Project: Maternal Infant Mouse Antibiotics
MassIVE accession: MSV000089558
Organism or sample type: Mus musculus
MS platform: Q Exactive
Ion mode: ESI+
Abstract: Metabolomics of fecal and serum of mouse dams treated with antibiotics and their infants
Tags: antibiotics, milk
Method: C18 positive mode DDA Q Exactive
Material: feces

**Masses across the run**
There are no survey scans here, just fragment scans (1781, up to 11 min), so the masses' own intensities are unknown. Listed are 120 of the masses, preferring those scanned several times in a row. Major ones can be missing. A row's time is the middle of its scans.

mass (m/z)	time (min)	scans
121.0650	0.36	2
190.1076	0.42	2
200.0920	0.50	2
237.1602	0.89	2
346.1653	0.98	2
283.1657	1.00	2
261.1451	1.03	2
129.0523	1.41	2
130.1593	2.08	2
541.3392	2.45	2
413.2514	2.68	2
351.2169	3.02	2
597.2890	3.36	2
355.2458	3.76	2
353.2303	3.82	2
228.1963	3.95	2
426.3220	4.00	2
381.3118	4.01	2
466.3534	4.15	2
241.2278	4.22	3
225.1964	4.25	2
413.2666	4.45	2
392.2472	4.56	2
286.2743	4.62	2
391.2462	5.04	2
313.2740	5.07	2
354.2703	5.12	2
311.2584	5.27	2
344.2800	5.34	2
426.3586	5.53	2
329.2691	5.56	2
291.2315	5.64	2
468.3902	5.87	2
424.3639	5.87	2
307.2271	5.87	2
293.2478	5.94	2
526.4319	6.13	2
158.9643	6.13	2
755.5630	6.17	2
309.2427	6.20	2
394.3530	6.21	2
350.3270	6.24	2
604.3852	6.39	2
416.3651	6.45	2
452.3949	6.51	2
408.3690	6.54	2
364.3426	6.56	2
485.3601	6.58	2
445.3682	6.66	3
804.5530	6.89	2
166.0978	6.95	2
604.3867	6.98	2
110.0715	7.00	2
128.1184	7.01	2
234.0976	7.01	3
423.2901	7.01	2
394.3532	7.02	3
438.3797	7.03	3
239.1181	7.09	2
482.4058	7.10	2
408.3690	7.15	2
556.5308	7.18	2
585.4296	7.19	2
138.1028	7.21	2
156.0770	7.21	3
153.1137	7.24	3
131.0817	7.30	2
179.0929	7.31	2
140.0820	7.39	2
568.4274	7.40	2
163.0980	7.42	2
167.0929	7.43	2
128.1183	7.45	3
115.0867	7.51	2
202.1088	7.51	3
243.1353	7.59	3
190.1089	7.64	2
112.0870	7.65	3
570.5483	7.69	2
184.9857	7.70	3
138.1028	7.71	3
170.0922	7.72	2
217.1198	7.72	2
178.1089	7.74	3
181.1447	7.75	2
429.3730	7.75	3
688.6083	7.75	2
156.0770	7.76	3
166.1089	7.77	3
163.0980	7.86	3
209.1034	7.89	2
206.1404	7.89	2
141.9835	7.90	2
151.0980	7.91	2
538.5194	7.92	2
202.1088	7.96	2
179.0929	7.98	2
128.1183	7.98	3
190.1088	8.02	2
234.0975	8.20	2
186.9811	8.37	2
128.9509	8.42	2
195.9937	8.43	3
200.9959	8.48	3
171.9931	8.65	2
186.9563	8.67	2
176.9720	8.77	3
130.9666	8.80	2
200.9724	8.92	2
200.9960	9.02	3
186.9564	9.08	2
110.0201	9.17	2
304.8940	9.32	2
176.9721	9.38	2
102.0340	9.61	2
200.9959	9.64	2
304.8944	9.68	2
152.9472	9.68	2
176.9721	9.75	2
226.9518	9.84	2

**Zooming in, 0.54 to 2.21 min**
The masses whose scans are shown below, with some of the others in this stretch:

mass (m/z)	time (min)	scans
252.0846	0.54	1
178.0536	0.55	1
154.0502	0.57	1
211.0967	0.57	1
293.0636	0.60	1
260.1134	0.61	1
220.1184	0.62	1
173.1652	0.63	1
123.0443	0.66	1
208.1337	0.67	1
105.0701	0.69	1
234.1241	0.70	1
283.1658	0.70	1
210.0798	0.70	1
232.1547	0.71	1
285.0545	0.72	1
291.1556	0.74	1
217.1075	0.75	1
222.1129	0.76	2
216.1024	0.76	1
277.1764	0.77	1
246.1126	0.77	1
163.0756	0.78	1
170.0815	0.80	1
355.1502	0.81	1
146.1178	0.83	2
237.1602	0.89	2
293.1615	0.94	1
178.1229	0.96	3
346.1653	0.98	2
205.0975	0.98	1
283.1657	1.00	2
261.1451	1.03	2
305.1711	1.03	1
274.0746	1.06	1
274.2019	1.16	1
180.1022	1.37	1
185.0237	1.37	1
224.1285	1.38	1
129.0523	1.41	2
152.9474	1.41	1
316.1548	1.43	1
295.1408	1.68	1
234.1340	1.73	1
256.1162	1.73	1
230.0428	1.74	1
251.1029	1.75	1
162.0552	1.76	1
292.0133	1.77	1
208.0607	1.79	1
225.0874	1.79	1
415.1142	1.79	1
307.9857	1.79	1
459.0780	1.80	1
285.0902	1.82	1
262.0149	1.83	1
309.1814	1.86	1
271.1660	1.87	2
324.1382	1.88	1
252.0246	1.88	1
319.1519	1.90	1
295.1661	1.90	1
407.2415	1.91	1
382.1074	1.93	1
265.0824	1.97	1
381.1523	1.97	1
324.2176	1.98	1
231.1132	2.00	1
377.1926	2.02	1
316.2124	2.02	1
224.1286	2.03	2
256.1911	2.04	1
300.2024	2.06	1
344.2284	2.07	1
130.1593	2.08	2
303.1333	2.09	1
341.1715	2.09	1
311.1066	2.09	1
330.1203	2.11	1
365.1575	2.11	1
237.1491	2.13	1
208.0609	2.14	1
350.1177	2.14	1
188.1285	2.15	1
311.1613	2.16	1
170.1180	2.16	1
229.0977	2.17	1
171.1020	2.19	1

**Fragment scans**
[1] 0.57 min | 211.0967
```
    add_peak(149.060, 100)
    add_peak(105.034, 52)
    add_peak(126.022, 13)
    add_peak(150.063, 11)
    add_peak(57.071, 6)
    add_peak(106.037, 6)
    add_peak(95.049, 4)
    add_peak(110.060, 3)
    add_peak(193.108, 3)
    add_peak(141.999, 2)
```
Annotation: Likely formula C11H14O4 ([M+H]+, ion C11H15O4+). (p = 0.98). Likely class: Benzene and substituted derivatives.
Fragment ions:
149.060 = C9H9O2+ loss of C2H6O2
105.034 = C7H5O+
95.049 = C6H7O+
57.071 = C4H9+
Possible structures for C11H14O4 [M+H]+ (probability):
2-(2-Hydroxyethoxy)ethyl benzoate, O=C(OCCOCCO)c1ccccc1, p=0.56
other, p=0.44

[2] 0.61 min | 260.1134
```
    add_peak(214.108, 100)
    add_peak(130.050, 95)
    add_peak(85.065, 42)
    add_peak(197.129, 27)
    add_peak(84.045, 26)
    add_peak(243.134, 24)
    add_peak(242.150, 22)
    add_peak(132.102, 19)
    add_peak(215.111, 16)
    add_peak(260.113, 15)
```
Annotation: Likely formula C11H17NO6 ([M+H]+, ion C11H18NO6+). (p = 0.93). Likely class: Carboxylic acids and derivatives.
Fragment ions:
260.113 = C11H18NO6+ (precursor)
214.108 = C10H16NO4+ loss of CH2O2
132.102 = C6H14NO2+
130.050 = C5H8NO3+
85.065 = C5H9O+
84.045 = C4H6NO+

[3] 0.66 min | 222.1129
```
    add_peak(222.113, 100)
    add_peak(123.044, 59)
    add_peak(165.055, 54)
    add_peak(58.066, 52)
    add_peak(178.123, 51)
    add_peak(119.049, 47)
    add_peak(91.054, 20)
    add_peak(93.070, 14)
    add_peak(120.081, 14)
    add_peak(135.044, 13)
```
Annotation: The ion is C12H16NO3+. (p = 1.00).
Fragment ions:
222.113 = C12H16NO3+ (precursor)
178.123 = C11H16NO+ loss of CO2
165.055 = C9H9O3+ loss of C3H7N
135.044 = C8H7O2+ loss of C4H9NO
123.044 = C7H7O2+ loss of C5H9NO
120.081 = C8H10N+
119.049 = C8H7O+
93.070 = C7H9+
91.054 = C7H7+
58.066 = C3H8N+

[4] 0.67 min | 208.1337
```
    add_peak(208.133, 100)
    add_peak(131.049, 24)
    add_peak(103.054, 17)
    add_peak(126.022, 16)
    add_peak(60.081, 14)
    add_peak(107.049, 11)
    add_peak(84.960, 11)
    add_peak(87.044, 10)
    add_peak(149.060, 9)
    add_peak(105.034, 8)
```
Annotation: The ion is C12H18NO2+. (p = 1.00).
Fragment ions:
208.133 = C12H18NO2+ (precursor)
149.060 = C9H9O2+ loss of C3H9N
131.049 = C9H7O+
107.049 = C7H7O+
105.034 = C7H5O+
103.054 = C8H7+
87.044 = C4H7O2+
60.081 = C3H10N+

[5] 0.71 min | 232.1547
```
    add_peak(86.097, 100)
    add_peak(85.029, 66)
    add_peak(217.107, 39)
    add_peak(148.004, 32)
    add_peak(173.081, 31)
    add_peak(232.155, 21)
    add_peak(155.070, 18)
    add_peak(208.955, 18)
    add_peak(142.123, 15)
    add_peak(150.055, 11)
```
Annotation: The ion is C11H22NO4+. (p = 0.92).
Fragment ions:
232.155 = C11H22NO4+ (precursor)
173.081 = C8H13O4+ loss of C3H9N
155.070 = C8H11O3+
142.123 = C8H16NO+ loss of C3H6O3
86.097 = C5H12N+
85.029 = C4H5O2+

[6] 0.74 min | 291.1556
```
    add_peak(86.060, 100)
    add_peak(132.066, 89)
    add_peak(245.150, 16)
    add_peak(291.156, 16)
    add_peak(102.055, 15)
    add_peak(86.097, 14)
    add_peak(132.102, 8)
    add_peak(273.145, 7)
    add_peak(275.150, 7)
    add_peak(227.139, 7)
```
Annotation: Likely formula C12H22N2O6 ([M+H]+, ion C12H23N2O6+). (p = 0.99). Likely class: Carboxylic acids and derivatives.
Fragment ions:
291.156 = C12H23N2O6+ (precursor)
273.145 = C12H21N2O5+ loss of H2O
245.150 = C11H21N2O4+ loss of CH2O2
227.139 = C11H19N2O3+ loss of CH2O2 + H2O
132.102 = C6H14NO2+
132.066 = C5H10NO3+
102.055 = C4H8NO2+
86.097 = C5H12N+
86.060 = C4H8NO+
Possible structures for C12H22N2O6 [M+H]+ (probability):
CCC(C)C(NC(=O)CNC(C(=O)O)C(C)O)C(=O)O (in silico), p=0.07
CC(C)CC(NC(=O)CNC(C(=O)O)C(C)O)C(=O)O (in silico), p=0.06
other, p=0.87

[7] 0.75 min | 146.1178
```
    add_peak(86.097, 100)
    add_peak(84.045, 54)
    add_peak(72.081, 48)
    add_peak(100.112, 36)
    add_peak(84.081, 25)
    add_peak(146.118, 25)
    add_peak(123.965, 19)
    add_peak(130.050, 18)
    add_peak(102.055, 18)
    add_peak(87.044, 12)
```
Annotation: The ion is C7H16NO2+. (p = 1.00).
Fragment ions:
146.118 = C7H16NO2+ (precursor)
102.055 = C4H8NO2+ loss of C3H8
100.112 = C6H14N+ loss of CH2O2
87.044 = C4H7O2+ loss of C3H9N
86.097 = C5H12N+ loss of C2H4O2
84.081 = C5H10N+ loss of C2H6O2
84.045 = C4H6NO+
72.081 = C4H10N+ loss of C3H6O2

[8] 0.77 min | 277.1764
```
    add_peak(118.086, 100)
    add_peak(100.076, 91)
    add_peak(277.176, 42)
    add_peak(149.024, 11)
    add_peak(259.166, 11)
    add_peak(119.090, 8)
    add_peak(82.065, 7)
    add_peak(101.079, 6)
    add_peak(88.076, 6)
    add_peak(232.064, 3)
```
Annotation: Likely formula C12H24N2O5 ([M+H]+, ion C12H25N2O5+). (p = 0.98). Likely class: Carboxylic acids and derivatives.
Fragment ions:
277.176 = C12H25N2O5+ (precursor)
259.166 = C12H23N2O4+ loss of H2O
149.024 = C8H5O3+
118.086 = C5H12NO2+
100.076 = C5H10NO+
88.076 = C4H10NO+
82.065 = C5H8N+

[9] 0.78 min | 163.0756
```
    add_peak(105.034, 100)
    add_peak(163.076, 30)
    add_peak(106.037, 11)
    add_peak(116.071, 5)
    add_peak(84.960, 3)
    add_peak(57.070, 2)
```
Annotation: The ion is C10H11O2+. (p = 1.00).
Fragment ions:
163.076 = C10H11O2+ (precursor)
105.034 = C7H5O+ loss of C3H6O
Possible structures for C10H10O2 [M+H]+ (probability):
Benzoylacetone, CC(=O)CC(=O)c1ccccc1, p=0.30
Allyl benzoate, C=CCOC(=O)c1ccccc1, p=0.10
other, p=0.60

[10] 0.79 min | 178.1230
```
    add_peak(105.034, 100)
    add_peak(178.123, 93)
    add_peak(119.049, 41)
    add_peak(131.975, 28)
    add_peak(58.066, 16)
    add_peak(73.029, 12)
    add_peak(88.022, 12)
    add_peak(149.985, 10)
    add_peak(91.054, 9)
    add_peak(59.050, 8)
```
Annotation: The ion is C11H16NO+. (p = 1.00).
Fragment ions:
178.123 = C11H16NO+ (precursor)
119.049 = C8H7O+ loss of C3H9N
105.034 = C7H5O+ loss of C4H11N
91.054 = C7H7+ loss of C4H9NO
59.050 = C3H7O+
58.066 = C3H8N+

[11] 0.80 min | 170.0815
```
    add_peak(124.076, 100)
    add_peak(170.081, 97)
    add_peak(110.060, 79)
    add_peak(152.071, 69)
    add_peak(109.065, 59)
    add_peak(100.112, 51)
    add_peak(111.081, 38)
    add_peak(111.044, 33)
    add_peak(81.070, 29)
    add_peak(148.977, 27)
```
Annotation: The ion is C8H12NO3+. (p = 0.99).
Fragment ions:
170.081 = C8H12NO3+ (precursor)
152.071 = C8H10NO2+ loss of H2O
124.076 = C7H10NO+ loss of CH2O2
111.081 = C7H11O+ loss of CHNO2
111.044 = C6H7O2+ loss of C2H5NO
110.060 = C6H8NO+ loss of C2H4O2
109.065 = C7H9O+ loss of CH3NO2
81.070 = C6H9+ loss of C2H3NO3

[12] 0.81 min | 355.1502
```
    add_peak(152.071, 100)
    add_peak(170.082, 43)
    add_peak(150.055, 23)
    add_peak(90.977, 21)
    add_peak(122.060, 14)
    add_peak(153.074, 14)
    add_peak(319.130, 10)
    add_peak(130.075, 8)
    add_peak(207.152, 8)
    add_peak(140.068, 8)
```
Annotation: The ion is C16H23N2O7+. (p = 0.95).
Fragment ions:
319.130 = C16H19N2O5+ loss of 2 H2O
170.082 = C8H12NO3+
152.071 = C8H10NO2+
150.055 = C8H8NO2+
122.060 = C7H8NO+

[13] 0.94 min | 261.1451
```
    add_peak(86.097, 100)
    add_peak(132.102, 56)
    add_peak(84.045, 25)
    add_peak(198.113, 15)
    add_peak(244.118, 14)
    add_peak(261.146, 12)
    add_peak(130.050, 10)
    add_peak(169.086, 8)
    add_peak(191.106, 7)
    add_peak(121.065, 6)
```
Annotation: C11H20N2O5, seen as [M+H]+. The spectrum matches gamma-Glutamylleucine, CC(C)CC(NC(=O)CCC(N)C(=O)O)C(=O)O (MSI level 2). No standard was run, so an isomer is possible. Class: Carboxylic acids and derivatives.
Fragment ions:
261.146 = C11H21N2O5+ (precursor)
244.118 = C11H18NO5+ loss of NH3
198.113 = C10H16NO3+ loss of CH5NO2
169.086 = C9H13O3+ loss of C2H8N2O2
132.102 = C6H14NO2+
130.050 = C5H8NO3+
86.097 = C5H12N+
84.045 = C4H6NO+

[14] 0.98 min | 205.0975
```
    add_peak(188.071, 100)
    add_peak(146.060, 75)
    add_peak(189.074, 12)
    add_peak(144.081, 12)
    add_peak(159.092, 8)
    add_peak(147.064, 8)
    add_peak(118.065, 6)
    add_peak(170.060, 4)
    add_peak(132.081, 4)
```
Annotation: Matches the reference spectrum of Tryptophan. Formula C11H12N2O2, ion [M+H]+, structure NC(Cc1c[nH]c2ccccc12)C(=O)O. Alternative with the same formula: O=C(O)CNCc1c[nH]c2ccccc12. Class: Organoheterocyclic compounds / Indoles and derivatives.
Fragment ions:
188.071 = C11H10NO2+ loss of NH3
170.060 = C11H8NO+ loss of H2O + NH3
159.092 = C10H11N2+ loss of CH2O2
146.060 = C9H8NO+ loss of C2H5NO
144.081 = C10H10N+ loss of CH3NO2
132.081 = C9H10N+ loss of C2H3NO2
118.065 = C8H8N+ loss of C3H5NO2

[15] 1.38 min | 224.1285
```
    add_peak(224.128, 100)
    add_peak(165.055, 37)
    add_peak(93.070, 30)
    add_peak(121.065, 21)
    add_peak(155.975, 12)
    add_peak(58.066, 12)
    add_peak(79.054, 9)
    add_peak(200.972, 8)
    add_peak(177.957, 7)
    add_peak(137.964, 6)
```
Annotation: The ion is C12H18NO3+. (p = 1.00).
Fragment ions:
224.128 = C12H18NO3+ (precursor)
165.055 = C9H9O3+ loss of C3H9N
121.065 = C8H9O+
93.070 = C7H9+
79.054 = C6H7+
58.066 = C3H8N+

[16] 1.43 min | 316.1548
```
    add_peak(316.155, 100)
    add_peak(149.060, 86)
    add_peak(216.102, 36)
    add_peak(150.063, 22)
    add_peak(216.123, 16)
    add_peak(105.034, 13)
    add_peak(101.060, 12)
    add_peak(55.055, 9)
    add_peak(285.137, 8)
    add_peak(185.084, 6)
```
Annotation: Best ion formula, uncertain: C18H22NO4+. (p = 0.66).
Fragment ions:
316.155 = C18H22NO4+ (precursor)
216.123 = C10H18NO4+
216.102 = C13H14NO2+
149.060 = C9H9O2+
105.034 = C7H5O+
101.060 = C5H9O2+
55.055 = C4H7+

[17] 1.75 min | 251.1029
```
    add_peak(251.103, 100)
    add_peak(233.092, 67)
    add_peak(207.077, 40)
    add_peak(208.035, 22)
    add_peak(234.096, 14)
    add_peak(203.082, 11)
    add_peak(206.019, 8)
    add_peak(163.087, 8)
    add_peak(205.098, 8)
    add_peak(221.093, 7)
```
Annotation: The ion is C12H15N2O4+. (p = 0.99).
Fragment ions:
251.103 = C12H15N2O4+ (precursor)
233.092 = C12H13N2O3+ loss of H2O
221.093 = C11H13N2O3+ loss of CH2O
207.077 = C10H11N2O3+ loss of C2H4O
205.098 = C11H13N2O2+ loss of CH2O2
203.082 = C11H11N2O2+ loss of CH4O2
163.087 = C9H11N2O+ loss of C3H4O3

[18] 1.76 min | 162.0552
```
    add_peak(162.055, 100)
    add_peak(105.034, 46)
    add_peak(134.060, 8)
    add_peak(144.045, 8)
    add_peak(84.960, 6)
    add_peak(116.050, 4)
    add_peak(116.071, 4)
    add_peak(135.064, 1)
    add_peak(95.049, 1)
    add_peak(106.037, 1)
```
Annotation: The ion is C9H8NO2+. (p = 1.00).
Fragment ions:
162.055 = C9H8NO2+ (precursor)
144.045 = C9H6NO+ loss of H2O
134.060 = C8H8NO+ loss of CO
116.050 = C8H6N+ loss of CH2O2
105.034 = C7H5O+ loss of C2H3NO

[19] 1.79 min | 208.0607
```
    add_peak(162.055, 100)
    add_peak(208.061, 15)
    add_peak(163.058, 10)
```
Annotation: Likely formula C10H9NO4 ([M+H]+, ion C10H10NO4+). (p = 0.94).
Fragment ions:
208.061 = C10H10NO4+ (precursor)
162.055 = C9H8NO2+ loss of CH2O2

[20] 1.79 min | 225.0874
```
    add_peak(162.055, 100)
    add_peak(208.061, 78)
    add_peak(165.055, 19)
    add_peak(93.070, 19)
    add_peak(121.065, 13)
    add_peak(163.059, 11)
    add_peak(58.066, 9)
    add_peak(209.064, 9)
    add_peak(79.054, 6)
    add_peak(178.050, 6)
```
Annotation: Appears at about the same time as scan 19, and together they fit one molecule, C10H9NO4, as [M+H]+ there and [M+NH4]+ here. That would make the ion C10H13N2O4+.
Fragment ions:
208.061 = C10H10NO4+ loss of NH3
178.050 = C9H8NO3+ loss of CH5NO
165.055 = C9H9O3+ loss of CH4N2O
162.055 = C9H8NO2+ loss of CH5NO2
121.065 = C8H9O+
93.070 = C7H9+
79.054 = C6H7+
58.066 = C3H8N+

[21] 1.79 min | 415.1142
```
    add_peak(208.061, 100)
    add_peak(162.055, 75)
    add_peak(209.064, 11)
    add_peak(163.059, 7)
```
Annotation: Comes out with scan 19, and the two masses fit one molecule, C10H9NO4, as [M+H]+ there and [2M+H]+ here. So this ion is probably C20H19N2O8+.
Fragment ions:
208.061 = C10H10NO4+
162.055 = C9H8NO2+

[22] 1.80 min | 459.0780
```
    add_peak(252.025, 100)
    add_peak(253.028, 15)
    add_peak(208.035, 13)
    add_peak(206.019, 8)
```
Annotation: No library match. Candidate ion formulas, none certain: C22H20ClN2O5S+, score 0.25.

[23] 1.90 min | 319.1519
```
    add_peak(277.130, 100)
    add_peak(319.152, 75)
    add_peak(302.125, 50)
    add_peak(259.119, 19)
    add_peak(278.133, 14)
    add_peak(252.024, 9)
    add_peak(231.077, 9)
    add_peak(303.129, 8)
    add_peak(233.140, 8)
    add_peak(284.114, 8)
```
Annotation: Best ion formula, uncertain: C14H19N6O3+. (p = 0.77).
Fragment ions:
319.152 = C14H19N6O3+ (precursor)
302.125 = C14H16N5O3+ loss of NH3
284.114 = C14H14N5O2+ loss of H2O + NH3
277.130 = C13H17N4O3+ loss of CH2N2
259.119 = C13H15N4O2+ loss of CH4N2O
233.140 = C12H17N4O+ loss of C2H2N2O2
231.077 = C12H11N2O3+ loss of C2H8N4

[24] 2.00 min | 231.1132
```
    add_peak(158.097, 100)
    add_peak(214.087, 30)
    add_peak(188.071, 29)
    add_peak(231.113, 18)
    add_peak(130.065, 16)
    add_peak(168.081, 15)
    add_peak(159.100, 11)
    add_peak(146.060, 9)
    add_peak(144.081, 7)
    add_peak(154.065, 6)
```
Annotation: Tetrahydroharman-3-carboxylic acid, C13H14N2O2, [M+H]+, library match (level 2). SMILES CC1NC(C(=O)O)Cc2c1[nH]c1ccccc21. Belongs to Harmala alkaloids.
Fragment ions:
231.113 = C13H15N2O2+ (precursor)
214.087 = C13H12NO2+ loss of NH3
188.071 = C11H10NO2+ loss of C2H5N
168.081 = C12H10N+ loss of CH5NO2
158.097 = C11H12N+ loss of C2H3NO2
154.065 = C11H8N+ loss of C2H7NO2
146.060 = C9H8NO+ loss of C4H7NO
144.081 = C10H10N+ loss of C3H5NO2
130.065 = C9H8N+ indolylmethyl (quinolinium)

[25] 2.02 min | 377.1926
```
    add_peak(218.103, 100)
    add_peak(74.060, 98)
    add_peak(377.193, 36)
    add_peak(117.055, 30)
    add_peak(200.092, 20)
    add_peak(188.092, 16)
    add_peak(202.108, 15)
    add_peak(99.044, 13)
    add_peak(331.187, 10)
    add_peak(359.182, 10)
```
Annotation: Likely formula C16H28N2O8 ([M+H]+, ion C16H29N2O8+). (p = 0.80).
Fragment ions:
377.193 = C16H29N2O8+ (precursor)
359.182 = C16H27N2O7+ loss of H2O
331.187 = C15H27N2O6+ loss of CH2O2
218.103 = C9H16NO5+
202.108 = C9H16NO4+
200.092 = C9H14NO4+
188.092 = C8H14NO4+
117.055 = C5H9O3+
99.044 = C5H7O2+
74.060 = C3H8NO+

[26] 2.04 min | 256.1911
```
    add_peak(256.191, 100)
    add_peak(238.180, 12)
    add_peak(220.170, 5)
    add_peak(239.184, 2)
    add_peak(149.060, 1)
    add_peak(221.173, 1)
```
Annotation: Likely formula C14H25NO3 ([M+H]+, ion C14H26NO3+). (p = 0.86).
Fragment ions:
256.191 = C14H26NO3+ (precursor)
238.180 = C14H24NO2+ loss of H2O
220.170 = C14H22NO+ loss of 2 H2O

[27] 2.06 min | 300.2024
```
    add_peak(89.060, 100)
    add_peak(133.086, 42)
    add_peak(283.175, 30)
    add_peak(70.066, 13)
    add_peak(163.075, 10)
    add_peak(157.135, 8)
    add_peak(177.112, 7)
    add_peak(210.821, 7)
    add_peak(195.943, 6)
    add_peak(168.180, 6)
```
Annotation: [M+NH4]+ of C12H26O7: Hexaethylene glycol, OCCOCCOCCOCCOCCOCCO. (p = 0.94). Likely class: Organooxygen compounds.
Fragment ions:
283.175 = C12H27O7+ loss of NH3
163.075 = C10H11O2+
133.086 = C6H13O3+
89.060 = C4H9O2+
Possible structures for C12H26O7 [M+NH4]+ (probability):
Hexaethylene glycol, OCCOCCOCCOCCOCCOCCO, p=0.94
other, p=0.06

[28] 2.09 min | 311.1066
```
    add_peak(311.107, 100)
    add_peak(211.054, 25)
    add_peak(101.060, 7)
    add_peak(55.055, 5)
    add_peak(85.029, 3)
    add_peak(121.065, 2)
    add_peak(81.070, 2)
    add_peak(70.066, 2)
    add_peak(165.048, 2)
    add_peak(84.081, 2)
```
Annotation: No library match. Candidate ion formulas, none certain: C14H19N2O4S+, score 0.84. If right, neutral C14H18N2O4S, [M+H]+. If C14H19N2O4S+: fragments: 211.054 C9H11N2O2S+, 165.048 C8H9N2S+, 121.065 C8H9O+, 101.060 C5H9O2+, 85.029 C4H5O2+, 84.081 C5H10N+, 81.070 C6H9+, 70.066 C4H8N+, 55.055 C4H7+.

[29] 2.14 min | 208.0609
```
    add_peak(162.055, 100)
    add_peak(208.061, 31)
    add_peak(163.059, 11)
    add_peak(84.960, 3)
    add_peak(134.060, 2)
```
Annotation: Likely formula C10H9NO4 ([M+H]+, ion C10H10NO4+). (p = 0.92).
Fragment ions:
208.061 = C10H10NO4+ (precursor)
162.055 = C9H8NO2+ loss of CH2O2

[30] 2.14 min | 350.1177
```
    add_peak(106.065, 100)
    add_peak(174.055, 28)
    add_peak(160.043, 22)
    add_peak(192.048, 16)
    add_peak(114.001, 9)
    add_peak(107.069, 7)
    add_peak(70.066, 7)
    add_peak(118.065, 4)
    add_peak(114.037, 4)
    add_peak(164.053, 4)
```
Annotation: Ampicillin, C16H19N3O4S, [M+H]+, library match (level 2). SMILES CC1(C)SC2C(NC(=O)C(N)c3ccccc3)C(=O)N2C1C(=O)O. Compound class: Organoheterocyclic compounds > Lactams.
Fragment ions:
192.048 = C10H10NOS+
174.055 = C10H8NO2+
164.053 = C9H10NS+
160.043 = C6H10NO2S+
118.065 = C8H8N+
114.037 = C5H8NS+
114.001 = C4H4NOS+
106.065 = C7H8N+
70.066 = C4H8N+

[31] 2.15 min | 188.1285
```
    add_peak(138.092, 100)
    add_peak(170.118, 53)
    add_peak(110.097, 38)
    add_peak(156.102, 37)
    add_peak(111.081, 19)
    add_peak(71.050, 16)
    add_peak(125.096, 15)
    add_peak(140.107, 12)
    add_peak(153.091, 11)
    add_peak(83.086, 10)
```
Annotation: Likely formula C9H17NO3 ([M+H]+, ion C9H18NO3+). (p = 0.95).
Fragment ions:
170.118 = C9H16NO2+ loss of H2O
156.102 = C8H14NO2+ loss of CH4O
153.091 = C9H13O2+ loss of H2O + NH3
140.107 = C8H14NO+ loss of CH4O2
138.092 = C8H12NO+
125.096 = C8H13O+ loss of CH5NO2
111.081 = C7H11O+ loss of C2H7NO2
110.097 = C7H12N+ loss of C2H6O3
83.086 = C6H11+
71.050 = C4H7O+

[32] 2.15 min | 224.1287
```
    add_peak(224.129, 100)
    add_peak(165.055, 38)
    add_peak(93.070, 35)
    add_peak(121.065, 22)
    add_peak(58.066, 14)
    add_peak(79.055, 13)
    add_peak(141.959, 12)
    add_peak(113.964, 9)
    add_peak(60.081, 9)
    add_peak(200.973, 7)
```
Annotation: The ion is C12H18NO3+. (p = 1.00).
Fragment ions:
224.129 = C12H18NO3+ (precursor)
165.055 = C9H9O3+ loss of C3H9N
121.065 = C8H9O+
93.070 = C7H9+
79.055 = C6H7+
60.081 = C3H10N+
58.066 = C3H8N+

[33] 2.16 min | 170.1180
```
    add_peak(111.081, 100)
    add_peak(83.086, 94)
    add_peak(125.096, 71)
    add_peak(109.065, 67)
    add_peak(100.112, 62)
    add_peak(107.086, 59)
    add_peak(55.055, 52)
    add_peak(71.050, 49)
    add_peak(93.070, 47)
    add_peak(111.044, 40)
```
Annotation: Comes out with scan 31, and the two masses fit one molecule, C9H17NO3, as [M+H]+ there and [M+H-H2O]+ here. The ion is then C9H16NO2+.
Fragment ions:
125.096 = C8H13O+ loss of CH3NO
111.081 = C7H11O+ loss of C2H5NO
111.044 = C6H7O2+ loss of C3H9N
109.065 = C7H9O+ loss of C2H7NO
107.086 = C8H11+ loss of CH5NO2
100.112 = C6H14N+ loss of C3H2O2
93.070 = C7H9+ loss of C2H7NO2
83.086 = C6H11+ loss of C3H5NO2
71.050 = C4H7O+ loss of C5H9NO
55.055 = C4H7+

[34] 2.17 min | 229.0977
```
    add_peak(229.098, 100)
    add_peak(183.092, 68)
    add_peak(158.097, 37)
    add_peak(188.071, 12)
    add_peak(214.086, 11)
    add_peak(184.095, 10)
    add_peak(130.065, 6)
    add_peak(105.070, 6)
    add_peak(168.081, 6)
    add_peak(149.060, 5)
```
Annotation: The ion is C13H13N2O2+. (p = 1.00).
Fragment ions:
229.098 = C13H13N2O2+ (precursor)
188.071 = C11H10NO2+ loss of C2H3N
183.092 = C12H11N2+ loss of CH2O2
168.081 = C12H10N+ loss of CH3NO2
158.097 = C11H12N+ loss of C2HNO2
149.060 = C9H9O2+ loss of C4H4N2
130.065 = C9H8N+ loss of C4H5NO2
105.070 = C8H9+

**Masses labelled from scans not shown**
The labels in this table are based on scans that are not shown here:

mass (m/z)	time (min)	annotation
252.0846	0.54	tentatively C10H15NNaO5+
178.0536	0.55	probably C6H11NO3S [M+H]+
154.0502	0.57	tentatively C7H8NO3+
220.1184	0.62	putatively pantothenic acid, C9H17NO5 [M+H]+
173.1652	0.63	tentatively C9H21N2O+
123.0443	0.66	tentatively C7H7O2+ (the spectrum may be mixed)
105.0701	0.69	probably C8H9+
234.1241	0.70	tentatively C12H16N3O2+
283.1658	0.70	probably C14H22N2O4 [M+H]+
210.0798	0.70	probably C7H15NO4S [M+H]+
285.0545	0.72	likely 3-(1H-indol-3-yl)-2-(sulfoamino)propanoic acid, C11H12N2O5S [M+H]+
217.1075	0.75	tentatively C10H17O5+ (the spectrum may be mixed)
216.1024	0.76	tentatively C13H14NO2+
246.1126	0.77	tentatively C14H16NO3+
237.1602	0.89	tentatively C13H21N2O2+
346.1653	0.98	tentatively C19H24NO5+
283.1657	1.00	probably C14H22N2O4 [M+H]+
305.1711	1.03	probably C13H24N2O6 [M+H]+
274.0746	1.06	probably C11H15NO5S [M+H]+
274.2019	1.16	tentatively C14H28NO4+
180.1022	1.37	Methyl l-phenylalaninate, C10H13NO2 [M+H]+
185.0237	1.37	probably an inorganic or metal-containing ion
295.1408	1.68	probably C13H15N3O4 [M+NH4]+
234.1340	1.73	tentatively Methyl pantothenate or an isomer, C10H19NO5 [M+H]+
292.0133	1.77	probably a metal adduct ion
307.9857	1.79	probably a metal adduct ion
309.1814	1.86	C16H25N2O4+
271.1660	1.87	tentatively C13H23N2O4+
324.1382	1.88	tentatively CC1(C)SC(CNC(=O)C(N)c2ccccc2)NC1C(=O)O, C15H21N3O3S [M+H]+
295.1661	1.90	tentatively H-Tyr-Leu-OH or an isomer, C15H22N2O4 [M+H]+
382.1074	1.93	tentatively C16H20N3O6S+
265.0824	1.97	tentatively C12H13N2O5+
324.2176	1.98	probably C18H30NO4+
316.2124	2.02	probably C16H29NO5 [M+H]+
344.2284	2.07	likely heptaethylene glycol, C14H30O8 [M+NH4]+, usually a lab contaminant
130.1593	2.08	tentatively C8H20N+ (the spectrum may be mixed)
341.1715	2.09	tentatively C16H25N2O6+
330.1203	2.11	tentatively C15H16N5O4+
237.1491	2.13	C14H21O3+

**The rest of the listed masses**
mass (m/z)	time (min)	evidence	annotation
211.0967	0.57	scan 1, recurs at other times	probably C11H14O4 [M+H]+ (perhaps background, or a peak's tail)
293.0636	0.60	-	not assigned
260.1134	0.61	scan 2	probably C11H17NO6 [M+H]+
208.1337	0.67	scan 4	C12H18NO2+
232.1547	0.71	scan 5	C11H22NO4+
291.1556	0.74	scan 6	probably C12H22N2O6 [M+H]+
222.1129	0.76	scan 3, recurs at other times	C12H16NO3+ (perhaps background, or a peak's tail)
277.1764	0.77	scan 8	probably C12H24N2O5 [M+H]+
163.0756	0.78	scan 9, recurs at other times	C10H11O2+ (perhaps background, or a peak's tail)
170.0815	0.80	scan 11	C8H12NO3+
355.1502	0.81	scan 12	C16H23N2O7+
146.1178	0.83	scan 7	C7H16NO2+
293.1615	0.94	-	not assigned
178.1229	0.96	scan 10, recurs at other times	C11H16NO+ (perhaps background, or a peak's tail)
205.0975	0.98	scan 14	putatively Tryptophan or an isomer, C11H12N2O2 [M+H]+
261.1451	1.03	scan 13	putatively gamma-Glutamylleucine or an isomer, C11H20N2O5 [M+H]+
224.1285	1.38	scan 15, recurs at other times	C12H18NO3+ (perhaps background, or a peak's tail)
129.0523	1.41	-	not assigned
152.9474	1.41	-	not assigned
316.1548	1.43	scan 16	tentatively C18H22NO4+
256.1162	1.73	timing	probably [M+Na]+ of the molecule that gives 234.1340 (tentatively Methyl pantothenate or an isomer)
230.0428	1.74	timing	probably [M+Na]+ of the molecule that gives 208.0607 (C10H9NO4)
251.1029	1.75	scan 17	C12H15N2O4+
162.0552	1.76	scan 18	C9H8NO2+
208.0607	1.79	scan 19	probably C10H9NO4 [M+H]+
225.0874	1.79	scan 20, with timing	probably [M+NH4]+ of the molecule that gives 208.0607 (C10H9NO4)
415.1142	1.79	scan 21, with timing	probably [2M+H]+ of the molecule that gives 208.0607 (C10H9NO4)
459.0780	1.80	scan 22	not assigned
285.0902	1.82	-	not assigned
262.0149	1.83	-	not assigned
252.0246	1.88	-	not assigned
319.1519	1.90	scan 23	tentatively C14H19N6O3+
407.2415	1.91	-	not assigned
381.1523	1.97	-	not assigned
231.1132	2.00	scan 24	putatively Tetrahydroharman-3-carboxylic acid, C13H14N2O2 [M+H]+
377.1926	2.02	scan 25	probably C16H28N2O8 [M+H]+
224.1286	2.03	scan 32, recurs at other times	C12H18NO3+ (perhaps background, or a peak's tail)
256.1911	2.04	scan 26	probably C14H25NO3 [M+H]+
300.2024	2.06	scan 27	Hexaethylene glycol, C12H26O7 [M+NH4]+, usually a lab contaminant
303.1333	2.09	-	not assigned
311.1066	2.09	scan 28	not assigned
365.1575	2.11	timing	probably [M+K]+ of the molecule that gives 344.2284 (likely heptaethylene glycol), usually a lab contaminant
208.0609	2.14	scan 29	probably C10H9NO4 [M+H]+
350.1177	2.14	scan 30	putatively Ampicillin, C16H19N3O4S [M+H]+
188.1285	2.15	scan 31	probably C9H17NO3 [M+H]+
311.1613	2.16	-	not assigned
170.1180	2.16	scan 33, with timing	probably [M+H-H2O]+ of the molecule that gives 188.1285 (C9H17NO3)
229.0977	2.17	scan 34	C13H13N2O2+
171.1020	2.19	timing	probably [M+H-NH3]+ of the molecule that gives 188.1285 (C9H17NO3)

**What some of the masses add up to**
- At 1.73 min, 2 masses probably come from one molecule, tentatively Methyl pantothenate or an isomer (C10H19NO5): 234.1340 [M+H]+ and 256.1162 [M+Na]+.
- At 1.79 min, 4 masses probably come from one molecule, C10H9NO4: 208.0607 [M+H]+, 230.0428 [M+Na]+, 225.0874 [M+NH4]+ and 415.1142 [2M+H]+.
- At 2.07 min, 2 masses probably come from one molecule, likely heptaethylene glycol (C14H30O8), usually a lab contaminant: 344.2284 [M+NH4]+ and 365.1575 [M+K]+.
- At 2.15 min, 3 masses probably come from one molecule, C9H17NO3: 188.1285 [M+H]+, 170.1180 [M+H-H2O]+ and 171.1020 [M+H-NH3]+.